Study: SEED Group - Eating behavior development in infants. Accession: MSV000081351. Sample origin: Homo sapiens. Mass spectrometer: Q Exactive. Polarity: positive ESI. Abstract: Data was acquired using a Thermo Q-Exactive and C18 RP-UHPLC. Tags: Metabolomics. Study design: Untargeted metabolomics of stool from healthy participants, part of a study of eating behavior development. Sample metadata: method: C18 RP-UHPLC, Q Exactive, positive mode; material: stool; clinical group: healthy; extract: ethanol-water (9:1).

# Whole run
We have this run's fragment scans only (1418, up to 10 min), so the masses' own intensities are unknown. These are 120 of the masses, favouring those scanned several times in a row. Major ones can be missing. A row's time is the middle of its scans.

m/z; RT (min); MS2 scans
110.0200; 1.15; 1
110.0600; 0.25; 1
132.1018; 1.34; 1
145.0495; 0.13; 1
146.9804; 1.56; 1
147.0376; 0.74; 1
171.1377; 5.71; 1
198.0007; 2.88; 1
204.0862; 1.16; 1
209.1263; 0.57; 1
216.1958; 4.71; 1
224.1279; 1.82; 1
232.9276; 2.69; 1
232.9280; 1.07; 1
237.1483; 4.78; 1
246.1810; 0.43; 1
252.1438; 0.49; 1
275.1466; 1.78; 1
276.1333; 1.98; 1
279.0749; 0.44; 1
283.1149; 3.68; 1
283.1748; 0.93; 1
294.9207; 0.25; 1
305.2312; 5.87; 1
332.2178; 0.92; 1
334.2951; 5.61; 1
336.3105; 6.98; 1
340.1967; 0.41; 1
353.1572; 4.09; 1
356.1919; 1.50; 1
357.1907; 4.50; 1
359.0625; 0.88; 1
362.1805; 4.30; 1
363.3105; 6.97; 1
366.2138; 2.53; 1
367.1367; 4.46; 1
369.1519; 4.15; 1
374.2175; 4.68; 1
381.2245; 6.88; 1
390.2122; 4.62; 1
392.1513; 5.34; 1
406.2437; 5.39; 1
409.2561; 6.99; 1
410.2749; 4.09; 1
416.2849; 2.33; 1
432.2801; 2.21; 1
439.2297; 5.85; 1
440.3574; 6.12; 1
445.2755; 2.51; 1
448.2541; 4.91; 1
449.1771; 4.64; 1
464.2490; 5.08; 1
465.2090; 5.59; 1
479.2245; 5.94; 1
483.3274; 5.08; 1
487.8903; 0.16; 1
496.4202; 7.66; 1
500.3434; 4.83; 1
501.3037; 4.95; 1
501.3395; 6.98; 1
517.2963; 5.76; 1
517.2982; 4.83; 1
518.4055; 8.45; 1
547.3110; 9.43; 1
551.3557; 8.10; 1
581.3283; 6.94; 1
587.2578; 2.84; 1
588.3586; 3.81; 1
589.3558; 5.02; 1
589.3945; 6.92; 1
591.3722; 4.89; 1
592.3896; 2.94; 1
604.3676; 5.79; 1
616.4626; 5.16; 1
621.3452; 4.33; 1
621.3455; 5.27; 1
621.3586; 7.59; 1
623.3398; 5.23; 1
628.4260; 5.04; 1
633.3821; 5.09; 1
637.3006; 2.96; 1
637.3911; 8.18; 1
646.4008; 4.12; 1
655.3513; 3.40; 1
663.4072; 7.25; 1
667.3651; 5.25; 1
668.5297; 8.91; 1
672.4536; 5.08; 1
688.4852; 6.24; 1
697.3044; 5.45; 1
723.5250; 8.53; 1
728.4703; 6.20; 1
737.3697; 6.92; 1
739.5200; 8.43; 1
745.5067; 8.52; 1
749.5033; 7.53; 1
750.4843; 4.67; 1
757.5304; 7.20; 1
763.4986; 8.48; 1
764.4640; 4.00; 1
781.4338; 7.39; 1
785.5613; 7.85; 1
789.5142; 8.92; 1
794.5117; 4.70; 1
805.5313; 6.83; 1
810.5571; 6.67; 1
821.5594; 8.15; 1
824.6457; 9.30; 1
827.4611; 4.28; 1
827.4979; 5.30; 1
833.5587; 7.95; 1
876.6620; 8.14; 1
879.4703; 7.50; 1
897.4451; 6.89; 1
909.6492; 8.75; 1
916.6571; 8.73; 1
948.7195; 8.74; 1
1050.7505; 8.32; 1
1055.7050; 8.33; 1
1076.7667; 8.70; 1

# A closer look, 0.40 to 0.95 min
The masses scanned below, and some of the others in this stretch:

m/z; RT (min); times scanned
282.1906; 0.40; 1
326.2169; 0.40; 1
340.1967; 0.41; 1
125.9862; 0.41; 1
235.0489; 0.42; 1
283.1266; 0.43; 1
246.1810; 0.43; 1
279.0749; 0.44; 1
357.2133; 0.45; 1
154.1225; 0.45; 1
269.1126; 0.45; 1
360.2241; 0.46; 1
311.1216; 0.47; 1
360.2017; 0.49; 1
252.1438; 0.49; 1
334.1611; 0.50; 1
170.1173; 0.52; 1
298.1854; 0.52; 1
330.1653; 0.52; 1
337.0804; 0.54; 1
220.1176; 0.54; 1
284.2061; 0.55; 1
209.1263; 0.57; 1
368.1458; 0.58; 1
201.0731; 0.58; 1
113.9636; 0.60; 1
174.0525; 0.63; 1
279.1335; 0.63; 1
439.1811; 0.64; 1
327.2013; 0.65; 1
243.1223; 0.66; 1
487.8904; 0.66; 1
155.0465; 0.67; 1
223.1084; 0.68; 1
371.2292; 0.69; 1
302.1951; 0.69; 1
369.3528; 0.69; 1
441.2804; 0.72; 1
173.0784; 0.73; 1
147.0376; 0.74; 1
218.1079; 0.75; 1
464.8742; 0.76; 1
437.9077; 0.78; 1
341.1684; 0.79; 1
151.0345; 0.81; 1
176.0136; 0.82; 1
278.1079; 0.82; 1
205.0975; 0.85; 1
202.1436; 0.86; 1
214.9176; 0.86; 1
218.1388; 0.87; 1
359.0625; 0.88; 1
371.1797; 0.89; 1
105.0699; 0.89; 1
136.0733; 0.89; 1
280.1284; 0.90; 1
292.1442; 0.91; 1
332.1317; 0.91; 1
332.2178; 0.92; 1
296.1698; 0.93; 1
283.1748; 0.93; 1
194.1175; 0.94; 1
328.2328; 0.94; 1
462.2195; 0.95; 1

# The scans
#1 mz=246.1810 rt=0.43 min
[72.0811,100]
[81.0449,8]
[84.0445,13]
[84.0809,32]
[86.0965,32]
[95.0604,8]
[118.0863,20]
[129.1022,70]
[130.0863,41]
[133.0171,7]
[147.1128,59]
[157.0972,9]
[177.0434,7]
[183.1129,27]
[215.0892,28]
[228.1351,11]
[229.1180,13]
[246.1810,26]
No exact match. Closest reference: isoleucyl-lysine, CCC(C)C(N)C(=O)NC(CCCCN)C(=O)O ([M+H]+ 260.1969), shifted by -14.0157 (-CH2). (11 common, 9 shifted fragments) So [M+H]+ of C11H23N3O3. Treat the relationship as a lead only.
Annotated peaks:
72.0811 = C4H10N+
84.0445 = C4H6NO+
84.0809 = C5H10N+
86.0965 = C5H12N+
118.0863 = C5H12NO2+
129.1022 = C6H13N2O+
130.0863 = C6H12NO2+
147.1128 = C6H15N2O2+
183.1129 = C9H15N2O2+
246.1810 = C11H24N3O3+ precursor

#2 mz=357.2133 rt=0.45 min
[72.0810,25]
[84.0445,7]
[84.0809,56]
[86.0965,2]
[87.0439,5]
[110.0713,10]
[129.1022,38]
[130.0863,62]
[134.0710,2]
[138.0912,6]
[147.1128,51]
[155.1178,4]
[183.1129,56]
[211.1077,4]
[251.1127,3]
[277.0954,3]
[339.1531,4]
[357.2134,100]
Level 3: related to the [M+H]+ ion of PyroGlu-Pro-Lys, NCCCCC(NC(=O)C1CCCN1C(=O)C1CCC(=O)N1)C(=O)O, with +H2 (+2.0157 Da). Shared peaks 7, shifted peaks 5. That gives C16H28N4O5 ([M+H]+). The link is tentative.
Annotated peaks:
72.0810 = C4H10N+
84.0445 = C4H6NO+
84.0809 = C5H10N+
86.0965 = C5H12N+
129.1022 = C6H13N2O+
130.0863 = C6H12NO2+
147.1128 = C6H15N2O2+
183.1129 = C9H15N2O2+
211.1077 = C10H15N2O3+
357.2134 = C16H29N4O5+ precursor

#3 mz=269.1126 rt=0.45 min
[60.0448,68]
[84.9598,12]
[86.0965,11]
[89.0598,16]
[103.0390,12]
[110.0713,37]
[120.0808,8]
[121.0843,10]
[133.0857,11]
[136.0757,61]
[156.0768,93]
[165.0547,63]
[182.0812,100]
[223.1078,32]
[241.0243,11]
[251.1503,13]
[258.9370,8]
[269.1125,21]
[M+H]+ of C12H16N2O5; a weak lead is Ser-Tyr, NC(CO)C(=O)NC(Cc1ccc(O)cc1)C(=O)O or something close to it.
Annotated peaks:
60.0448 = C2H6NO+
86.0965 = C5H12N+
89.0598 = C4H9O2+
103.0390 = C4H7O3+
120.0808 = C8H10N+
136.0757 = C8H10NO+
165.0547 = C9H9O3+
182.0812 = C9H12NO3+
223.1078 = C11H15N2O3+
269.1125 = C12H17N2O5+ precursor

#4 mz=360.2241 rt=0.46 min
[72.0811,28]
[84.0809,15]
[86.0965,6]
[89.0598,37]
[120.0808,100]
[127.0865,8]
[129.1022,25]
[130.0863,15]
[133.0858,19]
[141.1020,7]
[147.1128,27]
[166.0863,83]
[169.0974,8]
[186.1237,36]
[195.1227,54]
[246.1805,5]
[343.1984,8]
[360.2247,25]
Ion C15H30N5O5+, likely [M+H]+ of C15H29N5O5; structure open.
Annotated peaks:
72.0811 = C4H10N+
84.0809 = C5H10N+
86.0965 = C5H12N+
89.0598 = C4H9O2+
120.0808 = C8H10N+
127.0865 = C6H11N2O+
129.1022 = C6H13N2O+
130.0863 = C6H12NO2+
141.1020 = C7H13N2O+
147.1128 = C6H15N2O2+
166.0863 = C9H12NO2+
169.0974 = C8H13N2O2+
186.1237 = C8H16N3O2+
195.1227 = C8H19O5+
246.1805 = C11H24N3O3+
343.1984 = C15H27N4O5+
360.2247 = C15H30N5O5+ precursor
Ranked candidates for C15H29N5O5 [M+H]+:
Asn-Val-Lys, CC(C)C(NC(=O)C(N)CC(N)=O)C(=O)NC(CCCCN)C(=O)O, p=0.06
valylasparagyllysine, CC(C)C(N)C(=O)NC(CC(N)=O)C(=O)NC(CCCCN)C(=O)O, p=0.04
not listed, p=0.90

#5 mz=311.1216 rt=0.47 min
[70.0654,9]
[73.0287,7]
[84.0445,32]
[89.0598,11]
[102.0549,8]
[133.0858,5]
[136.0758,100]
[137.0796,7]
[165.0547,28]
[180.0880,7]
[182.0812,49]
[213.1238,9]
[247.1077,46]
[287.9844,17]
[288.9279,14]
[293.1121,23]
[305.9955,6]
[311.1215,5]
Formula C14H18N2O6, ion [M+H]+. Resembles alpha-Glutamyl-Tyrosine (NC(CCC(=O)O)C(=O)NC(Cc1ccc(O)cc1)C(=O)O) but not peak for peak; possibly an isomer.
Annotated peaks:
84.0445 = C4H6NO+
102.0549 = C4H8NO2+
136.0758 = C8H10NO+
165.0547 = C9H9O3+
182.0812 = C9H12NO3+
213.1238 = C10H17N2O3+
247.1077 = C13H15N2O3+
293.1121 = C14H17N2O5+
311.1215 = C14H19N2O6+ precursor

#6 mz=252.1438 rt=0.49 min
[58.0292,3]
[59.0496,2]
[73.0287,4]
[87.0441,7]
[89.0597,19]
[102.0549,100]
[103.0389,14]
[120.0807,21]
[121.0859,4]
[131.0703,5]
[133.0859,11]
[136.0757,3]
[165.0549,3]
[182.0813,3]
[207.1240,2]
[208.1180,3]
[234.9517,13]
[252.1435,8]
Ion C10H22NO6+, likely [M+H]+ of C10H21NO6; structure open. Class: Carboxylic acids and derivatives.
Annotated peaks:
73.0287 = C3H5O2+
87.0441 = C4H7O2+
89.0597 = C4H9O2+
102.0549 = C4H8NO2+
103.0389 = C4H7O3+
120.0807 = C8H10N+
131.0703 = C6H11O3+
252.1435 = C10H22NO6+ precursor
Ranked candidates for C10H21NO6 [M+H]+:
2-[2-[2-(2-hydroxyethoxy)ethoxy]ethoxy]ethyl 2-aminoacetate, NCC(=O)OCCOCCOCCOCCO, p=0.09
2-[2-[2-[2-(2-hydroxyethoxy)ethoxy]ethoxy]ethoxy]acetamide, NC(=O)COCCOCCOCCOCCO, p=0.05
not listed, p=0.86

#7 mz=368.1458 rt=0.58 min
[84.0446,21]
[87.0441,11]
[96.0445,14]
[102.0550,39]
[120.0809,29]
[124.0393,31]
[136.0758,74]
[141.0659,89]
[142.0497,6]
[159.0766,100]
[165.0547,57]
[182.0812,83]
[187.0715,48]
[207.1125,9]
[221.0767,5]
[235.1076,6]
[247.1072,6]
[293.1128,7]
Ion C16H22N3O7+, likely [M+H]+ of C16H21N3O7; structure open.
Annotated peaks:
84.0446 = C4H6NO+
87.0441 = C4H7O2+
96.0445 = C5H6NO+
102.0550 = C4H8NO2+
120.0809 = C8H10N+
124.0393 = C6H6NO2+
136.0758 = C8H10NO+
141.0659 = C6H9N2O2+
142.0497 = C6H8NO3+
159.0766 = C6H11N2O3+
165.0547 = C9H9O3+
182.0812 = C9H12NO3+
187.0715 = C7H11N2O4+
207.1125 = C11H15N2O2+
221.0767 = C7H13N2O6+
235.1076 = C12H15N2O3+
247.1072 = C13H15N2O3+
293.1128 = C14H17N2O5+

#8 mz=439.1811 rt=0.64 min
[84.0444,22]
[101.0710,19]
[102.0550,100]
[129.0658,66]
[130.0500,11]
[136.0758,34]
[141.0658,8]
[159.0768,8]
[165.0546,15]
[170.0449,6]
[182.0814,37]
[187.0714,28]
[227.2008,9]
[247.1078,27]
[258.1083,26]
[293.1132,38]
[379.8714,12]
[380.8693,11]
Ion C19H27N4O8+, likely [M+H]+ of C19H26N4O8; structure open. Class: Polypeptides.
Annotated peaks:
84.0444 = C4H6NO+
101.0710 = C4H9N2O+
102.0550 = C4H8NO2+
129.0658 = C5H9N2O2+
130.0500 = C5H8NO3+
136.0758 = C8H10NO+
141.0658 = C6H9N2O2+
159.0768 = C6H11N2O3+
165.0546 = C9H9O3+
170.0449 = C7H8NO4+
182.0814 = C9H12NO3+
187.0714 = C7H11N2O4+
247.1078 = C13H15N2O3+
258.1083 = C10H16N3O5+
293.1132 = C14H17N2O5+
Ranked candidates for C19H26N4O8 [M+H]+:
CC(N)C(=O)NCC(=O)NC(CCC(=O)O)C(=O)NC(Cc1ccc(O)cc1)C(=O)O (in silico), p=0.18
not listed, p=0.82

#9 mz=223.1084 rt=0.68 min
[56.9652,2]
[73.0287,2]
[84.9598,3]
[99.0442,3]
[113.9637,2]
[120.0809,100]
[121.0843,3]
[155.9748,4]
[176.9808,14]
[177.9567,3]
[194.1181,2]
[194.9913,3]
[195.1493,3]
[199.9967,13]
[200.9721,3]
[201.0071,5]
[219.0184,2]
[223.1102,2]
[M+H]+ of C11H14N2O3; a weak lead is Glycyl-phenylalanine, NCC(=O)NC(Cc1ccccc1)C(=O)O or something close to it. A better scan would help confirm this.
Annotated peaks:
120.0809 = C8H10N+
223.1102 = C11H15N2O3+ precursor

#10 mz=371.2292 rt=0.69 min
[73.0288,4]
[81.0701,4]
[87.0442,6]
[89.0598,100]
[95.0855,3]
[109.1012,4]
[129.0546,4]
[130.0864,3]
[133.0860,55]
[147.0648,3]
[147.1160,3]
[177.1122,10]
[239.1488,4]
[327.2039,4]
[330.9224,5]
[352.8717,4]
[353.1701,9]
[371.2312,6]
Likely Octaethylene glycol, OCCOCCOCCOCCOCCOCCOCCOCCO (C16H34O9, [M+H]+).
Annotated peaks:
87.0442 = C4H7O2+
89.0598 = C4H9O2+ (*CCOCCO)
177.1122 = C8H17O4+ (*CCOCCOCCOCCO)
371.2312 = C16H35O9+ precursor
Ranked candidates for C16H34O9 [M+H]+:
Octaethylene glycol, OCCOCCOCCOCCOCCOCCOCCOCCO, p=0.89
not listed, p=0.11

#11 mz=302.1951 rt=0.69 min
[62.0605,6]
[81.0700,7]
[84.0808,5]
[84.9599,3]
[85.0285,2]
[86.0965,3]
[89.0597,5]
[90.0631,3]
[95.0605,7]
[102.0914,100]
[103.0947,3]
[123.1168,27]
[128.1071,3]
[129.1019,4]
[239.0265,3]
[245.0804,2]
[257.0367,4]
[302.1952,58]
Tentatively CC1(C)CC(OC(=O)CCC(=O)O)CC(C)(C)N1CCO (C15H27NO5, [M+H]+).
Annotated peaks:
62.0605 = C2H8NO+
81.0700 = C6H9+
84.0808 = C5H10N+
89.0597 = C4H9O2+
102.0914 = C5H12NO+
123.1168 = C9H15+
302.1952 = C15H28NO5+ precursor
Ranked candidates for C15H27NO5 [M+H]+:
CC1(C)CC(OC(=O)CCC(=O)O)CC(C)(C)N1CCO, p=0.63
CC1(C)CC(O)CC(C)(C)N1CCOC(=O)CCC(=O)O, p=0.05
CCON1C(C)(C)CC(OC(=O)CCC(=O)O)CC1(C)C, p=0.04
CC(O)N1C(C)(C)CC(OC(=O)CCC(=O)O)CC1(C)C, p=0.03
not listed, p=0.25

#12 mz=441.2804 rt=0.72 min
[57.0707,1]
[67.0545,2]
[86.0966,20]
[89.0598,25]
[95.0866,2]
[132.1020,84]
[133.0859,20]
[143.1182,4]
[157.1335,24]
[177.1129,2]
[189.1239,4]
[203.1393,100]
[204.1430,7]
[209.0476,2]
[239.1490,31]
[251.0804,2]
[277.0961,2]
Ranked ion formulas (unconfirmed): C19H41N2O9+ 0.11. Fragments with one fitting formula: 89.0598 C4H9O2+, 86.0966 C5H12N+.

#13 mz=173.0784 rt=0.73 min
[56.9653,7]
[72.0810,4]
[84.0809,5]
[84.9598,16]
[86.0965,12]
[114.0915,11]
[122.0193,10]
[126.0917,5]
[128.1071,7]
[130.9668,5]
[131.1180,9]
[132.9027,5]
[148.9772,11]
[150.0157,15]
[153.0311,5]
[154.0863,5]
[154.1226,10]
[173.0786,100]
Not annotated.

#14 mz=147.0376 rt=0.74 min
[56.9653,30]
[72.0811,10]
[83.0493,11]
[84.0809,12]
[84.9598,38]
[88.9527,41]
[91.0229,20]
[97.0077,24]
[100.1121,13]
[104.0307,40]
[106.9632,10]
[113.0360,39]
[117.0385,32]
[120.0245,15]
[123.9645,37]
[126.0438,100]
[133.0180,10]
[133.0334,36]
Neutral losses: HNCO to 104.0307.

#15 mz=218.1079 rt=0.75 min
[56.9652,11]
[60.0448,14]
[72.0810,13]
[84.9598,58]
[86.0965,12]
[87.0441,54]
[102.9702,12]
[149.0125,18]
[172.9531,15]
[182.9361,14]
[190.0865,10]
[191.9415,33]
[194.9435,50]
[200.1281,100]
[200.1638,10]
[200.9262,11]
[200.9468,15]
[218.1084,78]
Unknown.

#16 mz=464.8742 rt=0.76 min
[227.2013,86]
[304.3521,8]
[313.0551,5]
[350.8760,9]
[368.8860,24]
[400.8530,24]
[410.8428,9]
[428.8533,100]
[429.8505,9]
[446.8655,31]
Reads as inorganic or metal-containing ion.

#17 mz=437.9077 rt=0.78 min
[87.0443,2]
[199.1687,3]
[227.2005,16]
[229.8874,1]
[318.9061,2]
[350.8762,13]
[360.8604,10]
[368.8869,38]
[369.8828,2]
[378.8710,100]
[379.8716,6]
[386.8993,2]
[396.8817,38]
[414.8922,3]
Reads as inorganic or metal-containing ion.

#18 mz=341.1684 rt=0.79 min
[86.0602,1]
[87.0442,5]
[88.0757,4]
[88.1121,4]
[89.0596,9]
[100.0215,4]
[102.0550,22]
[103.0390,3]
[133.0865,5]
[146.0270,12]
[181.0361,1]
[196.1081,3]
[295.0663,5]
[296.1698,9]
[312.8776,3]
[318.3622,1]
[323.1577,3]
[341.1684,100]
Neutral losses: H2O to 323.1577. Fragments with one fitting formula: 103.0390 C4H7O3+, 102.0550 C4H8NO2+, 89.0596 C4H9O2+, 88.1121 C5H14N+, 88.0757 C4H10NO+, 87.0442 C4H7O2+, 86.0602 C4H8NO+.

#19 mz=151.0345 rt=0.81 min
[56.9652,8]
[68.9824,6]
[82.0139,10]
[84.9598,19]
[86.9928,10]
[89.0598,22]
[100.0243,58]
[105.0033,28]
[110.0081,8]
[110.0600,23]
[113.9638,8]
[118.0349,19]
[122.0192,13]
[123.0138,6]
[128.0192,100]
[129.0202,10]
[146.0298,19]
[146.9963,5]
Likely magnesium adduct ion: MgC5H7N2O2+. A better scan would help confirm this.

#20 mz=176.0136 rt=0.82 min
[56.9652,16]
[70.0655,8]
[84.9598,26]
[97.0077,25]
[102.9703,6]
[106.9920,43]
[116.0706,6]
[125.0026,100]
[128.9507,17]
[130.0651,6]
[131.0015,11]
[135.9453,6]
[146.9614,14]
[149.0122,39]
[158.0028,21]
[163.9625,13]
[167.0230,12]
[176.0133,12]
Likely calcium adduct ion: CaC6H6N3O+.

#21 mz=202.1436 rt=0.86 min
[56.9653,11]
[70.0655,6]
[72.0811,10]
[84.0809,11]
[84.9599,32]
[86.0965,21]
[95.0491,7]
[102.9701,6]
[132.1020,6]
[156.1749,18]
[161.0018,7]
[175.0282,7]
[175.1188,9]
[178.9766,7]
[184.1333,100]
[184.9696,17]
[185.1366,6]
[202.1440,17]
Best ion formula, uncertain: C10H20NO3+.
Annotated peaks:
70.0655 = C4H8N+
72.0811 = C4H10N+
84.0809 = C5H10N+
86.0965 = C5H12N+
95.0491 = C6H7O+
132.1020 = C6H14NO2+
184.1333 = C10H18NO2+
202.1440 = C10H20NO3+ precursor

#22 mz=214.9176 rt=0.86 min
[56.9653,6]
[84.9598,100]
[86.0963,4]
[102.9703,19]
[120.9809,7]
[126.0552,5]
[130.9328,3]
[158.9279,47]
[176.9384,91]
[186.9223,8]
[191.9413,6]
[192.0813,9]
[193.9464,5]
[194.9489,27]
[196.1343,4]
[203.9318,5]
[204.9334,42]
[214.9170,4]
Reads as inorganic or metal-containing ion.

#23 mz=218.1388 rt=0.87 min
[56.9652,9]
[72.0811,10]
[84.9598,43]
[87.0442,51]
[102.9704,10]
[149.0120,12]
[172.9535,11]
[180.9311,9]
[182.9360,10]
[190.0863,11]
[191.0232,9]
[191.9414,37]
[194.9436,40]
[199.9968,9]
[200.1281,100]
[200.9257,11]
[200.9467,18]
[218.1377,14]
Best ion formula, uncertain: C10H20NO4+.

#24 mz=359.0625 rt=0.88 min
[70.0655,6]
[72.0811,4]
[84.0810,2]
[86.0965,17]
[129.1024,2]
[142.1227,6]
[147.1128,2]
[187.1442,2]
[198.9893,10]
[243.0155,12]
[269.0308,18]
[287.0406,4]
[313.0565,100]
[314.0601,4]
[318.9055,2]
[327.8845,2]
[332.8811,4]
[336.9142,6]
Ranked ion formulas (unconfirmed): C13H16N2O8P+ 0.23; C11H17N2NaO8P+ 0.09; C14H16ClN2O7+ 0.09. Neutral losses: CH2O2 to 313.0565. Fragments with one fitting formula: 86.0965 C5H12N+, 70.0655 C4H8N+.

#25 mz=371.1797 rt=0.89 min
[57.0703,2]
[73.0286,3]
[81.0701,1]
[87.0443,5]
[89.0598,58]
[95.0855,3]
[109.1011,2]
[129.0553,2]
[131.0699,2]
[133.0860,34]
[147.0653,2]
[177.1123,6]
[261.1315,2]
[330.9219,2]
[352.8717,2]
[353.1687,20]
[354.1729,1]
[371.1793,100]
Ranked ion formulas (unconfirmed): C17H27N2O7+ 0.54. The first would be C17H26N2O7 as [M+H]+. Assuming C17H27N2O7+: fragments: 353.1687 C17H25N2O6+, 177.1123 C8H17O4+, 109.1011 C8H13+, 95.0855 C7H11+, 89.0598 C4H9O2+, 87.0443 C4H7O2+, 73.0286 C3H5O2+. Neutral losses: H2O to 353.1687.

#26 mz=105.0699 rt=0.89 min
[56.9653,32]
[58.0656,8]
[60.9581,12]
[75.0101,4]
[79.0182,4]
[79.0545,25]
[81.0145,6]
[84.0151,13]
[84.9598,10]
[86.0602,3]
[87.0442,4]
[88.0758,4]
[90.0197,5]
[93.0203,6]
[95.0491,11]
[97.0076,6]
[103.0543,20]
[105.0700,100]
Composition C8H9+; not identified further.

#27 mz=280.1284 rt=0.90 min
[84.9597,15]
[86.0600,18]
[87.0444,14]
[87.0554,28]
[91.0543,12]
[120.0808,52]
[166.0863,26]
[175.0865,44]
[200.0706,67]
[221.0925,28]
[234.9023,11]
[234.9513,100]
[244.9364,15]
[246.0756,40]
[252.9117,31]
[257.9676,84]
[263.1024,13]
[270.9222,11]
Composition C13H18N3O4+; not identified further. Some main peaks are unassigned, so the spectrum may be mixed.

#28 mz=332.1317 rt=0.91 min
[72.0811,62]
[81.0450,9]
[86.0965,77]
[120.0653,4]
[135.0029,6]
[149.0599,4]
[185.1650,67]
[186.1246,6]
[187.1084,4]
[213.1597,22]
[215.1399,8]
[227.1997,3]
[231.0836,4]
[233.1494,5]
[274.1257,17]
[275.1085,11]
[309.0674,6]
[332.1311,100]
Fragments with one fitting formula: 86.0965 C5H12N+, 81.0450 C4H5N2+, 72.0811 C4H10N+.

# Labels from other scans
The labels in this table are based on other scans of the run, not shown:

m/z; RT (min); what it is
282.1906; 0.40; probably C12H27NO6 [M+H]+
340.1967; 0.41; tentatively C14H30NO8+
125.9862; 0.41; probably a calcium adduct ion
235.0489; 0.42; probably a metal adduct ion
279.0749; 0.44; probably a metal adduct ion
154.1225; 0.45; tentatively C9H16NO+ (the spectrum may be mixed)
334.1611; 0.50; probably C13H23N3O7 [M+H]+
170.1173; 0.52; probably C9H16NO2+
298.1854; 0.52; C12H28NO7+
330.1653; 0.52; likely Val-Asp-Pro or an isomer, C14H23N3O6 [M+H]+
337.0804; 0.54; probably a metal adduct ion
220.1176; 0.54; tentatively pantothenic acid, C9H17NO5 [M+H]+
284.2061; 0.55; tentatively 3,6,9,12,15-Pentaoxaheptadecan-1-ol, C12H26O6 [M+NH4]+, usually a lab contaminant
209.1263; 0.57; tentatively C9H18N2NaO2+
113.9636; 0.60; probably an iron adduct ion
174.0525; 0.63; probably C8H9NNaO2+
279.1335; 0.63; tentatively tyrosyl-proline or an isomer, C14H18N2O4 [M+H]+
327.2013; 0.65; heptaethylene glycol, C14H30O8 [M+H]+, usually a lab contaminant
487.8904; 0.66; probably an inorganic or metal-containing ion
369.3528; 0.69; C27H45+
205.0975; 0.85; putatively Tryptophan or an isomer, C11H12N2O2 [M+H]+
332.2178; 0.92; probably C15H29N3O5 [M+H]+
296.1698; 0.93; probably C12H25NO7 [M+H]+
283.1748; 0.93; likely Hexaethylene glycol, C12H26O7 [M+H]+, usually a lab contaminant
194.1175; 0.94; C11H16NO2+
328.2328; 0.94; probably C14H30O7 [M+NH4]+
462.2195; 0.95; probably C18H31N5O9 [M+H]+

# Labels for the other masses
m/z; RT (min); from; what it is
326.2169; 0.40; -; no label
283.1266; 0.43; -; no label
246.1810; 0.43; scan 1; probably C11H23N3O3 [M+H]+
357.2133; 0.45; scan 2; probably C16H28N4O5 [M+H]+
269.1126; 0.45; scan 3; tentatively Ser-Tyr or an isomer, C12H16N2O5 [M+H]+
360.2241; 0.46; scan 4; probably C15H29N5O5 [M+H]+
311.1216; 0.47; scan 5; tentatively alpha-Glutamyl-Tyrosine or an isomer, C14H18N2O6 [M+H]+
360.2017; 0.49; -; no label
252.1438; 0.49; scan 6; probably C10H21NO6 [M+H]+
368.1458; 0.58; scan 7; probably C16H21N3O7 [M+H]+
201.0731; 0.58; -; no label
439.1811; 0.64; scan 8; probably C19H26N4O8 [M+H]+
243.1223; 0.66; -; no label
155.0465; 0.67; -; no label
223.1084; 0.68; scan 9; tentatively Glycyl-phenylalanine or an isomer, C11H14N2O3 [M+H]+
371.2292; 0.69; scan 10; likely Octaethylene glycol, C16H34O9 [M+H]+, usually a lab contaminant
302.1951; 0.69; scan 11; tentatively CC1(C)CC(OC(=O)CCC(=O)O)CC(C)(C)N1CCO, C15H27NO5 [M+H]+, usually a lab contaminant
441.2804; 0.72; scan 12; no label
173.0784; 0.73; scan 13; no label
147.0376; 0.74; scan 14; no label
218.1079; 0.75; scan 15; no label
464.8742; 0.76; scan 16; probably an inorganic or metal-containing ion
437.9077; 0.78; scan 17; probably an inorganic or metal-containing ion
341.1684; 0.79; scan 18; no label
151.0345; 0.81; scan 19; probably a magnesium adduct ion
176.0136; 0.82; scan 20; probably a calcium adduct ion
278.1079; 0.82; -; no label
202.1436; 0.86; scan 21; tentatively C10H20NO3+
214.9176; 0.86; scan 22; probably an inorganic or metal-containing ion
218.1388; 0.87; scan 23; tentatively C10H20NO4+
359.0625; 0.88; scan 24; no label
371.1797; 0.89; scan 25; no label
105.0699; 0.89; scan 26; probably C8H9+
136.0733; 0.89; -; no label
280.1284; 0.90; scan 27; probably C13H18N3O4+ (the spectrum may be mixed)
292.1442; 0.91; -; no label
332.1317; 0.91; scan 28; no label